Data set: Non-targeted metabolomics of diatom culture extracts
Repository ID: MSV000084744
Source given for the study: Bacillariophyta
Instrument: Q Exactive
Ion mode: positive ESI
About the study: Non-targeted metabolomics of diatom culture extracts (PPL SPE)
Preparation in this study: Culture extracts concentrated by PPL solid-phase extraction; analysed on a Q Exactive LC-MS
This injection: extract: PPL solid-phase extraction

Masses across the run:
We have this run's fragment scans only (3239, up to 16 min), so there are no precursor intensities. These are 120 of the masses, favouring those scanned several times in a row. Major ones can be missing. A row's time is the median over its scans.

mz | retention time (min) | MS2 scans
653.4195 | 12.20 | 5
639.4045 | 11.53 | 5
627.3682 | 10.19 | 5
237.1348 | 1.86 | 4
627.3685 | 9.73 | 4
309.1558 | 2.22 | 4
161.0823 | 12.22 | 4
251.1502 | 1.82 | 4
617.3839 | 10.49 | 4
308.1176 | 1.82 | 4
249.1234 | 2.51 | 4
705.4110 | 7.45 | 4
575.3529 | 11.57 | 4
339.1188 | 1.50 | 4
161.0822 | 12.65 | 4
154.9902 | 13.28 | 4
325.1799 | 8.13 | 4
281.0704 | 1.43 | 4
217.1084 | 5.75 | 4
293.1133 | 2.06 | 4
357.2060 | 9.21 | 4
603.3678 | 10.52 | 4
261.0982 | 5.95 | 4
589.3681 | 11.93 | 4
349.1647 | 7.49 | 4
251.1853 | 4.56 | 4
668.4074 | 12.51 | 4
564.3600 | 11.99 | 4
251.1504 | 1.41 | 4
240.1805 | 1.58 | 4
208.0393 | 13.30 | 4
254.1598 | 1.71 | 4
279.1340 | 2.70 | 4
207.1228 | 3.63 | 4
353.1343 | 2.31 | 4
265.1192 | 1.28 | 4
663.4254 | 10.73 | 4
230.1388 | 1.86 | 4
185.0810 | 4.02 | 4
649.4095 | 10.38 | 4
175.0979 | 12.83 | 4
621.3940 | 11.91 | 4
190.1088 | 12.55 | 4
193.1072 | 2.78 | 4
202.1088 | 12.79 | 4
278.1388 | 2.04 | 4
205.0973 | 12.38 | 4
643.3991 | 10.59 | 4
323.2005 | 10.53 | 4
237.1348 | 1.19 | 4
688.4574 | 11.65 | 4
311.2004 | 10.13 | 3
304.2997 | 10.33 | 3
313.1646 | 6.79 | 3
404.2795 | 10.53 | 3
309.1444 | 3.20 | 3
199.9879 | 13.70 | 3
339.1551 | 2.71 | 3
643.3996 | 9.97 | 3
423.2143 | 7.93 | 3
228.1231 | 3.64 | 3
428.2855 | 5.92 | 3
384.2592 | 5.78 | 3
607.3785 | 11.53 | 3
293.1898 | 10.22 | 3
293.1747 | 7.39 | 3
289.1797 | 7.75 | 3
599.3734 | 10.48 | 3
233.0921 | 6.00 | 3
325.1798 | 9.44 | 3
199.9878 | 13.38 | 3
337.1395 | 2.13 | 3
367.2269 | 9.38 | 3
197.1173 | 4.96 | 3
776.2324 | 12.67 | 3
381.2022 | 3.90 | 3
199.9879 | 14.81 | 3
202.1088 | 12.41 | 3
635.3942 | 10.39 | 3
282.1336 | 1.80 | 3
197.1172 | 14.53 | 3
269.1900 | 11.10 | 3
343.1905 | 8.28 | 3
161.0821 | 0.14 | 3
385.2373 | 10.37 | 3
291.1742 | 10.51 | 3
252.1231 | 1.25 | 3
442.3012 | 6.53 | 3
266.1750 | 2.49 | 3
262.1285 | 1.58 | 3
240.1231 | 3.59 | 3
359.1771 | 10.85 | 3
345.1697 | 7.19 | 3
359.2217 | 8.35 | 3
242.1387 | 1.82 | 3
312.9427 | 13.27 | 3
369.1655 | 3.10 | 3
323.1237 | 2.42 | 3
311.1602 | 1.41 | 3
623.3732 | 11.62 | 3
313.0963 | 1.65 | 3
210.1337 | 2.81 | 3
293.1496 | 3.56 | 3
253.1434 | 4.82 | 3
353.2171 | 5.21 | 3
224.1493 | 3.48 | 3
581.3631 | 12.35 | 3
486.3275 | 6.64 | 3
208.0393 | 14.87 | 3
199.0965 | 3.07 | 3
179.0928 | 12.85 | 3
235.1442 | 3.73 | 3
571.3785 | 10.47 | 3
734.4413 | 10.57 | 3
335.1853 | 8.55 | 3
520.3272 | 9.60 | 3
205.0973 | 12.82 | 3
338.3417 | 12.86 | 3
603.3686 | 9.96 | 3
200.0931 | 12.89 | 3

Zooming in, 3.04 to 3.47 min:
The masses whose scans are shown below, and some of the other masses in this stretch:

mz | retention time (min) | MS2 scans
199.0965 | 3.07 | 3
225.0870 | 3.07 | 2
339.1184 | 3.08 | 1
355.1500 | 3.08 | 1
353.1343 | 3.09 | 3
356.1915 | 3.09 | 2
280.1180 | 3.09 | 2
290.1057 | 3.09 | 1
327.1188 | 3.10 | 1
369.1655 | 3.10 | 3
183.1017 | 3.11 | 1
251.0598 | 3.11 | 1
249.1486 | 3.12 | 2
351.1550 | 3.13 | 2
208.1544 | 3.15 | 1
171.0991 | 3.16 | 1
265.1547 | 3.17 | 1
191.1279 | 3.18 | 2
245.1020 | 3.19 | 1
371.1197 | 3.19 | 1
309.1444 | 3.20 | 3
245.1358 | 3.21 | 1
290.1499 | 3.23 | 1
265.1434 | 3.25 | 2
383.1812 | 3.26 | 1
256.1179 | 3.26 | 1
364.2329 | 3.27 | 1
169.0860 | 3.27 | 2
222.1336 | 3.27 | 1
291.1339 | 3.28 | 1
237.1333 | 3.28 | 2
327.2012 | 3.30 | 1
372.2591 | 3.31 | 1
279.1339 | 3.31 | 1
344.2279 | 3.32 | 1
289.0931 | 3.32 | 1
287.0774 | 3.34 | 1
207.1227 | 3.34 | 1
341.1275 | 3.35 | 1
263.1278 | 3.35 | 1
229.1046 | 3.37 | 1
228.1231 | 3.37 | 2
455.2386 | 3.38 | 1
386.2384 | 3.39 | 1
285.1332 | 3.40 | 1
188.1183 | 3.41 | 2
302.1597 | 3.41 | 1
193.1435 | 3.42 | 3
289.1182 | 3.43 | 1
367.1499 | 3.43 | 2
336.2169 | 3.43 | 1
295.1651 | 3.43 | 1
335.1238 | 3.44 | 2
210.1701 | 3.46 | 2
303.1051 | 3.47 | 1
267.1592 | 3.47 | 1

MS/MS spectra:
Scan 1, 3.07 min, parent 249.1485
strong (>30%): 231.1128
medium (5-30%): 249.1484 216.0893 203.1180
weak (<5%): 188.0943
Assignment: The ion is C15H21O3+. This scan alone may not settle the call. Much of the strong signal is not assigned to this ion.

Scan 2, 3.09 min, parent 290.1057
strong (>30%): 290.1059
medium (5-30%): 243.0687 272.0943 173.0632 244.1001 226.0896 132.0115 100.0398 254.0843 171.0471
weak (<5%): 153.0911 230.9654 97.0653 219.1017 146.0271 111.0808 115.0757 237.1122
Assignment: Ion C12H20NO5S+, likely [M+H]+ of C12H19NO5S; structure open. Estimated probability 0.83.
Peak formulas, by exact mass: m/z 290.1059 C12H20NO5S+ precursor; m/z 272.0943 C12H18NO4S+ (H2O lost); m/z 254.0843 C12H16NO3S+ (2 H2O lost); m/z 244.1001 C11H18NO3S+ (CH2O2 lost); m/z 243.0687 C11H15O4S+ (CH5NO lost); m/z 226.0896 C11H16NO2S+ (CH2O2 + H2O lost); m/z 173.0632 C8H13O2S+; m/z 171.0471 C8H11O2S+; m/z 153.0911 C9H13O2+; m/z 146.0271 C5H8NO2S+; m/z 132.0115 C4H6NO2S+; m/z 115.0757 C6H11O2+; m/z 111.0808 C7H11O+; m/z 100.0398 C4H6NO2+; m/z 97.0653 C6H9O+

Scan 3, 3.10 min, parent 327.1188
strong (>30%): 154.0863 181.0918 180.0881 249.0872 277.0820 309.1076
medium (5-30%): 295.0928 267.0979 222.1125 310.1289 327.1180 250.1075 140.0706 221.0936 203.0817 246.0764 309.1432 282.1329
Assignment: Ion formula probably C14H19N2O7+. Estimated probability 0.57.
Peak formulas, by exact mass: m/z 327.1180 C14H19N2O7+ precursor; m/z 309.1076 C14H17N2O6+ (H2O lost); m/z 295.0928 C13H15N2O6+ (CH4O lost); m/z 277.0820 C13H13N2O5+; m/z 267.0979 C12H15N2O5+ (C2H4O2 lost); m/z 250.1075 C13H16NO4+ (CH3NO3 lost); m/z 249.0872 C12H13N2O4+ (C2H6O3 lost); m/z 246.0764 C13H12NO4+; m/z 222.1125 C12H16NO3+; m/z 203.0817 C11H11N2O2+; m/z 154.0863 C8H12NO2+; m/z 140.0706 C7H10NO2+

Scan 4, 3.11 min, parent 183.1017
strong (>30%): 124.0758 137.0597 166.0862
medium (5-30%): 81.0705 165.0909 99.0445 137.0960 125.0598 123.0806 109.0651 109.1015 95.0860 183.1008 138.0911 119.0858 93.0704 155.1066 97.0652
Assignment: The ion is C10H15O3+. Estimated probability 1.00.
Peak formulas, by exact mass: m/z 183.1008 C10H15O3+ precursor; m/z 165.0909 C10H13O2+ (H2O lost); m/z 155.1066 C9H15O2+ (CO lost); m/z 137.0960 C9H13O+ (CH2O2 lost); m/z 137.0597 C8H9O2+ (C2H6O lost); m/z 125.0598 C7H9O2+ (C3H6O lost); m/z 119.0858 C9H11+ (CH2O2 + H2O lost); m/z 109.1015 C8H13+ (C2H2O3 lost); m/z 109.0651 C7H9O+ (C3H6O2 lost); m/z 99.0445 C5H7O2+ (C5H8O lost); m/z 97.0652 C6H9O+ (C4H6O2 lost); m/z 95.0860 C7H11+ (C3H4O3 lost); m/z 93.0704 C7H9+ (C3H6O3 lost); m/z 81.0705 C6H9+

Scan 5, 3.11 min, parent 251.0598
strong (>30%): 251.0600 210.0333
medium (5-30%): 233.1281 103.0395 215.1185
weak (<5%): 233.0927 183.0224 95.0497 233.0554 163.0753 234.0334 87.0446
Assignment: Ion formula probably C10H11N4O2S+. Estimated probability 0.82.
Peak formulas, by exact mass: m/z 251.0600 C10H11N4O2S+ precursor; m/z 210.0333 C8H8N3O2S+ (C2H3N lost); m/z 183.0224 C7H7N2O2S+ (C3H4N2 lost); m/z 95.0497 C6H7O+

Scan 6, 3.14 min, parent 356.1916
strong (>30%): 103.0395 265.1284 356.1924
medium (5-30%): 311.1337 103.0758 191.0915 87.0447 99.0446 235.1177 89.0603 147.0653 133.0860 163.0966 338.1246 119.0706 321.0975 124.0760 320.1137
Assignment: Ion C14H30NO9+, likely [M+NH4]+ of C14H26O9; structure open. Estimated probability 0.80. Class: Carboxylic acids and derivatives.
Candidates for C14H26O9 [M+NH4]+, with the chance of each: CCOC(=O)COCCOCCOCCOCCOCC(=O)O: 21%; not listed: 79%
Peak formulas, by exact mass: m/z 356.1924 C14H30NO9+ precursor; m/z 311.1337 C12H23O9+ (C2H7N lost); m/z 265.1284 C11H21O7+ (C3H9NO2 lost); m/z 235.1177 C10H19O6+; m/z 191.0915 C8H15O5+; m/z 163.0966 C7H15O4+; m/z 147.0653 C6H11O4+; m/z 119.0706 C5H11O3+; m/z 103.0758 C5H11O2+; m/z 103.0395 C4H7O3+; m/z 99.0446 C5H7O2+; m/z 89.0603 C4H9O2+; m/z 87.0447 C4H7O2+

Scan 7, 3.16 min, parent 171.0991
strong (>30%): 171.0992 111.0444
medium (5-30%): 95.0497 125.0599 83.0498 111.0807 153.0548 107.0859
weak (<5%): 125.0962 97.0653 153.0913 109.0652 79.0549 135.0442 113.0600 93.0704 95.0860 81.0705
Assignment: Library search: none. Formula: undetermined. By mass alone: 125.0599 C7H9O2+, 113.0600 C6H9O2+, 111.0444 C6H7O2+.

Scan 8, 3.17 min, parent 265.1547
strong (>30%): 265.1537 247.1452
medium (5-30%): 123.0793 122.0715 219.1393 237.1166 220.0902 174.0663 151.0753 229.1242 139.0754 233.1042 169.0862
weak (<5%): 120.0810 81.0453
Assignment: Ion formula probably C14H21N2O3+.

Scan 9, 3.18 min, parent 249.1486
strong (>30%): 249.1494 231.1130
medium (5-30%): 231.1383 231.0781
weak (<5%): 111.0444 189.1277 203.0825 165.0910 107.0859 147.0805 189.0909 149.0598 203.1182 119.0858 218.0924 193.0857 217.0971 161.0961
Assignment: The ion is C15H21O3+.

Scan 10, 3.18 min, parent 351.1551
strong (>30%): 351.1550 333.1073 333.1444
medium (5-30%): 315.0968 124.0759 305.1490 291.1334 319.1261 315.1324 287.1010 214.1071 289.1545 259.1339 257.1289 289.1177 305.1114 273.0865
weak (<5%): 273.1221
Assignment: The ion is C17H23N2O6+. This ion alone may not settle the call. Estimated probability 0.94.
Peak formulas, by exact mass: m/z 351.1550 C17H23N2O6+ precursor; m/z 333.1444 C17H21N2O5+ (H2O lost); m/z 305.1490 C16H21N2O4+ (CH2O2 lost); m/z 291.1334 C15H19N2O4+ (C2H4O2 lost); m/z 289.1545 C16H21N2O3+ (CH2O3 lost); m/z 289.1177 C15H17N2O4+ (C2H6O2 lost); m/z 273.0865 C14H13N2O4+; m/z 259.1339 C16H19O3+ (CH4N2O3 lost); m/z 257.1289 C15H17N2O2+ (C2H6O4 lost); m/z 214.1071 C10H16NO4+; m/z 124.0759 C7H10NO+

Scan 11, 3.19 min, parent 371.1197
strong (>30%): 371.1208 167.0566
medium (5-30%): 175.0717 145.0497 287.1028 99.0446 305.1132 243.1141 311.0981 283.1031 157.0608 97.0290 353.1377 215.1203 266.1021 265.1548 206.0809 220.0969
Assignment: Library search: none. Tentative formulas, best first: C14H19N4O8+ 0.09. Losses from the precursor: C2H4O2 to 311.0981. By mass alone: 167.0566 C6H7N4O2+, 157.0608 C6H9N2O3+, 145.0497 C6H9O4+.

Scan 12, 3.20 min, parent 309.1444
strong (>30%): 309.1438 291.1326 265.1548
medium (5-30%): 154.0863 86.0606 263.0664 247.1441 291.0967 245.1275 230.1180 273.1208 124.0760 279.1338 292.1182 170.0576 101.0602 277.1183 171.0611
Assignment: Ion C15H21N2O5+, likely [M+H]+ of C15H20N2O5; structure open. Estimated probability 0.81.
Peak formulas, by exact mass: m/z 309.1438 C15H21N2O5+ precursor; m/z 292.1182 C15H18NO5+ (NH3 lost); m/z 279.1338 C14H19N2O4+ (CH2O lost); m/z 277.1183 C14H17N2O4+ (CH4O lost); m/z 265.1548 C14H21N2O3+ (CO2 lost); m/z 247.1441 C14H19N2O2+ (CH2O3 lost); m/z 230.1180 C14H16NO2+ (CH5NO3 lost); m/z 170.0576 C8H10O4+•; m/z 154.0863 C8H12NO2+; m/z 124.0760 C7H10NO+; m/z 101.0602 C5H9O2+; m/z 86.0606 C4H8NO+

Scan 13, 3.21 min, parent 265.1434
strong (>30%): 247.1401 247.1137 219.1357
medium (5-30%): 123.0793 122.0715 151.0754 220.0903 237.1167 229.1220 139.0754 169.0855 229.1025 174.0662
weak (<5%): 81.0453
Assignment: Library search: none. Formula: undetermined. By mass alone: 151.0754 C9H11O2+, 139.0754 C8H11O2+, 122.0715 C6H8N3+.

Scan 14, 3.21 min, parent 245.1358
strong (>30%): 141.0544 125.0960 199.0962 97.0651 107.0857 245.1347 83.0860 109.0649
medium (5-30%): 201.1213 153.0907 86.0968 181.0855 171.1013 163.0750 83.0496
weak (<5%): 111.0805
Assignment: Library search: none. Formula: undetermined. By mass alone: 171.1013 C9H15O3+, 107.0857 C8H11+, 86.0968 C5H12N+, 83.0860 C6H11+.

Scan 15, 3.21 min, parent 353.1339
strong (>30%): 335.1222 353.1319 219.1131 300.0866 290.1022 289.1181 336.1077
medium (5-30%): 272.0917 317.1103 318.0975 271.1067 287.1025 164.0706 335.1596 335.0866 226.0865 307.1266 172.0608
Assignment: Ion formula probably C16H21N2O7+. Estimated probability 0.59.
Peak formulas, by exact mass: m/z 353.1319 C16H21N2O7+ precursor; m/z 336.1077 C16H18NO7+ (NH3 lost); m/z 318.0975 C16H16NO6+ (H2O + NH3 lost); m/z 300.0866 C16H14NO5+ (2 H2O + NH3 lost); m/z 290.1022 C15H16NO5+ (CH5NO2 lost); m/z 289.1181 C15H17N2O4+ (CH2O2 + H2O lost); m/z 287.1025 C15H15N2O4+; m/z 272.0917 C15H14NO4+; m/z 226.0865 C14H12NO2+; m/z 219.1131 C12H15N2O2+; m/z 172.0608 C7H10NO4+; m/z 164.0706 C9H10NO2+

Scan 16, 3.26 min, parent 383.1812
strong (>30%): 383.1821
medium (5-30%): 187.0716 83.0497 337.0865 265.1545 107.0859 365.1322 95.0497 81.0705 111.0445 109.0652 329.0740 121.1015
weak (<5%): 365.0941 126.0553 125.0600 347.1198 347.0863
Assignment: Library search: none. Formula: undetermined. By mass alone: 126.0553 C6H8NO2+, 125.0600 C7H9O2+, 111.0445 C6H7O2+, 109.0652 C7H9O+, 107.0859 C8H11+.

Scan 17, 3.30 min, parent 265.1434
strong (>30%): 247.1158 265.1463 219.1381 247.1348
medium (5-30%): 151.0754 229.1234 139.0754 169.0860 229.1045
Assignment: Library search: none. Formula: undetermined. Losses from the precursor: 2 H2O to 229.1234, CH2O2 to 219.1381. By mass alone: 169.0860 C9H13O3+, 151.0754 C9H11O2+, 139.0754 C8H11O2+.

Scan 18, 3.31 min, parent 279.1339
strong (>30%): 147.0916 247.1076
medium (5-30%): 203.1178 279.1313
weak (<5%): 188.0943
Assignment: Tentatively alpha-ribazole, Cc1cc2ncn(C3OC(CO)C(O)C3O)c2cc1C (C14H18N2O4, [M+H]+). Estimated probability 0.70. Class: Nucleoside and nucleotide analogues.
Candidates for C14H18N2O4 [M+H]+, with the chance of each: alpha-ribazole, Cc1cc2ncn(C3OC(CO)C(O)C3O)c2cc1C: 70%; not listed: 30%
Peak formulas, by exact mass: m/z 279.1313 C14H19N2O4+ precursor; m/z 247.1076 C13H15N2O3+ (CH4O lost); m/z 203.1178 C12H15N2O+ (C2H4O3 lost); m/z 147.0916 C9H11N2+

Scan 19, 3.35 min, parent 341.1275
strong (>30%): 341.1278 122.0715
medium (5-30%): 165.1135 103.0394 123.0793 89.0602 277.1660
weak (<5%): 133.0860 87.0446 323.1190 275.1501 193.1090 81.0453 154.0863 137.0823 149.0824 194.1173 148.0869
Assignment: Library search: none. Tentative formulas, best first: C14H21N4O4S+ 0.50. Top candidate: [M+H]+ of C14H20N4O4S. If C14H21N4O4S+: fragment formulas: 277.1660 C14H21N4O2+, 275.1501 C14H19N4O2+, 193.1090 C9H13N4O+, 165.1135 C8H13N4+, 154.0863 C8H12NO2+, 122.0715 C6H8N3+, 103.0394 C4H7O3+, 87.0446 C4H7O2+, 81.0453 C4H5N2+.

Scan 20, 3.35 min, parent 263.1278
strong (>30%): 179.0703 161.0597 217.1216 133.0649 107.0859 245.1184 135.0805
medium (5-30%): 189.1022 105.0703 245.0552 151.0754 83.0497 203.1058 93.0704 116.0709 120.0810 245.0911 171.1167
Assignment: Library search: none. Formula: undetermined. Losses from the precursor: H2O to 245.1184, CH2O2 to 217.1216, C2H4O2 to 203.1058. By mass alone: 171.1167 C13H15+, 151.0754 C9H11O2+, 120.0810 C8H10N+, 116.0709 C5H10NO2+, 107.0859 C8H11+, 105.0703 C8H9+.

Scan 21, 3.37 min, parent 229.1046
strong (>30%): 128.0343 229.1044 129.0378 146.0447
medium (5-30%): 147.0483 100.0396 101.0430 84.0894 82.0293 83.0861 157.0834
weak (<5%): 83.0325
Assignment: Ion formula probably C9H18NaO5+. This ion alone may not settle the call. Much of the strong signal is not assigned to this ion.

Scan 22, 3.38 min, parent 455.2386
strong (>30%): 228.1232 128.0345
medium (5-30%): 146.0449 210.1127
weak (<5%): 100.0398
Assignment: Possibly a dimer of the ion at 228.1232. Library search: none. Tentative formulas, best first: C22H35N2O8+ 0.65. If C22H35N2O8+: fragment formulas: 228.1232 C11H18NO4+, 210.1127 C11H16NO3+, 146.0449 C5H8NO4+, 128.0345 C5H6NO3+.

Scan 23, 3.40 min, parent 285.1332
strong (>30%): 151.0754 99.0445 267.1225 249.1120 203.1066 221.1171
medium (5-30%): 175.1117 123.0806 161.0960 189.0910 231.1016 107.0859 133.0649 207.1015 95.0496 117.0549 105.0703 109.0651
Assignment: The ion is C14H21O6+. Estimated probability 0.99.
Peak formulas, by exact mass: m/z 267.1225 C14H19O5+ (H2O lost); m/z 249.1120 C14H17O4+ (2 H2O lost); m/z 231.1016 C14H15O3+ (3 H2O lost); m/z 221.1171 C13H17O3+ (CH2O2 + H2O lost); m/z 207.1015 C12H15O3+ (C2H6O3 lost); m/z 203.1066 C13H15O2+; m/z 189.0910 C12H13O2+; m/z 175.1117 C12H15O+; m/z 161.0960 C11H13O+; m/z 151.0754 C9H11O2+; m/z 133.0649 C9H9O+; m/z 117.0549 C5H9O3+; m/z 109.0651 C7H9O+; m/z 107.0859 C8H11+; m/z 105.0703 C8H9+; m/z 99.0445 C5H7O2+; m/z 95.0496 C6H7O+

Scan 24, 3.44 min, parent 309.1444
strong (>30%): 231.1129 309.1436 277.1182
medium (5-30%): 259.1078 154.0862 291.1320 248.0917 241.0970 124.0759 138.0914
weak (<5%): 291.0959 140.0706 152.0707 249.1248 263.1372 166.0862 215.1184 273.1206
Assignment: The ion is C15H21N2O5+. Estimated probability 1.00.
Peak formulas, by exact mass: m/z 309.1436 C15H21N2O5+ precursor; m/z 277.1182 C14H17N2O4+ (CH4O lost); m/z 259.1078 C14H15N2O3+; m/z 248.0917 C13H14NO4+ (C2H7NO lost); m/z 241.0970 C14H13N2O2+; m/z 231.1129 C13H15N2O2+ (C2H6O3 lost); m/z 154.0862 C8H12NO2+; m/z 140.0706 C7H10NO2+; m/z 138.0914 C8H12NO+; m/z 124.0759 C7H10NO+

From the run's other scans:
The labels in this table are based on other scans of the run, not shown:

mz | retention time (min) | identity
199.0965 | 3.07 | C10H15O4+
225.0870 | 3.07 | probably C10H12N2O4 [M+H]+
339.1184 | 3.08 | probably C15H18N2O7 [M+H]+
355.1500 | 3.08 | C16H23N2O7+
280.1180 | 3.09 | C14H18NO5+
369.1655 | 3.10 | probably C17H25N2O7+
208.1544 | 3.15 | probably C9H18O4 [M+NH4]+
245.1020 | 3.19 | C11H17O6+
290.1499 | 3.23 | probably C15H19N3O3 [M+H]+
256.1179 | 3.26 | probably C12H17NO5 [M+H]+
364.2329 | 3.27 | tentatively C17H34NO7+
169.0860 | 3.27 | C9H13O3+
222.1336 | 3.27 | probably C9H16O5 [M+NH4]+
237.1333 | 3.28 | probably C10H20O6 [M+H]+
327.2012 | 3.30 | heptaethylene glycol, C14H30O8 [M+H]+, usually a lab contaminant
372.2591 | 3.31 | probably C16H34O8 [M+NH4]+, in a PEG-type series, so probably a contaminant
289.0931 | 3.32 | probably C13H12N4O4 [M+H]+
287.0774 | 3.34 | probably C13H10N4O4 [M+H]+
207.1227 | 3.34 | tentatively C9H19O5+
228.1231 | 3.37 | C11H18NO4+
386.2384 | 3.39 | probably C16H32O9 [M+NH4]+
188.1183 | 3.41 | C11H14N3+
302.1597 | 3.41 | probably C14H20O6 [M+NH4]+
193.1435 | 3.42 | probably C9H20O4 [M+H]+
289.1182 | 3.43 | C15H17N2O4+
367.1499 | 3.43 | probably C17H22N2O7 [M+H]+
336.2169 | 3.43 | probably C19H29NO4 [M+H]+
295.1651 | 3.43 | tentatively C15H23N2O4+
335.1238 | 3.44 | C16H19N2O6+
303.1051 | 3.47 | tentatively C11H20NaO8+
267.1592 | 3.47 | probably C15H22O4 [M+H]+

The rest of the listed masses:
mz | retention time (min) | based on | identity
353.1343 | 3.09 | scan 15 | tentatively C16H21N2O7+
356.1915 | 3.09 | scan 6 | probably C14H26O9 [M+NH4]+
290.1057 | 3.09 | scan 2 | probably C12H19NO5S [M+H]+
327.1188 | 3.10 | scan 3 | tentatively C14H19N2O7+
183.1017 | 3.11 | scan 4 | C10H15O3+
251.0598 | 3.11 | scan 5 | tentatively C10H11N4O2S+
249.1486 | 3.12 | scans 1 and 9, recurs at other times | probably C15H21O3+ (the spectrum may be mixed) (perhaps background, or a peak's tail)
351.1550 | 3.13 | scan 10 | probably C17H23N2O6+
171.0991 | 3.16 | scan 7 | unknown
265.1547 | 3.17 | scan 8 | tentatively C14H21N2O3+
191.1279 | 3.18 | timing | probably [M+H]+ of the molecule that gives 208.1544 (C9H18O4)
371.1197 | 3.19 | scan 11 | unknown
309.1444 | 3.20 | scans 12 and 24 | probably C15H20N2O5 [M+H]+
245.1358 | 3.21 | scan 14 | unknown
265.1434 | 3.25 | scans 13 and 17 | unknown
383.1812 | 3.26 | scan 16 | unknown
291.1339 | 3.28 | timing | probably [M+H-H2O]+ of the molecule that gives 309.1444 (C15H20N2O5)
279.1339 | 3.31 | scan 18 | tentatively alpha-ribazole, C14H18N2O4 [M+H]+
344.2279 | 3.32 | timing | probably [M+NH4]+ of the molecule that gives 327.2012 (heptaethylene glycol), usually a lab contaminant
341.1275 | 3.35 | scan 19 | unknown
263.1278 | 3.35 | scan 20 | unknown
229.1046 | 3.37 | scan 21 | tentatively C9H18NaO5+ (the spectrum may be mixed)
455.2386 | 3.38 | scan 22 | unknown
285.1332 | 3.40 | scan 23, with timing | probably [M+H]+ of the molecule that gives 302.1597 (C14H20O6)
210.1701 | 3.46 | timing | probably [M+NH4]+ of the molecule that gives 193.1435 (C9H20O4)

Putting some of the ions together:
- At 3.15 min, 2 masses probably come from one molecule, C9H18O4: 208.1544 [M+NH4]+ and 191.1279 [M+H]+.
- At 3.20 min, 2 masses probably come from one molecule, C15H20N2O5: 309.1444 [M+H]+ and 291.1339 [M+H-H2O]+.
- At 3.30 min, 2 masses probably come from one molecule, heptaethylene glycol (C14H30O8), usually a lab contaminant: 327.2012 [M+H]+ and 344.2279 [M+NH4]+.
- At 3.41 min, 2 masses probably come from one molecule, C14H20O6: 302.1597 [M+NH4]+ and 285.1332 [M+H]+.
- At 3.42 min, 2 masses probably come from one molecule, C9H20O4: 193.1435 [M+H]+ and 210.1701 [M+NH4]+.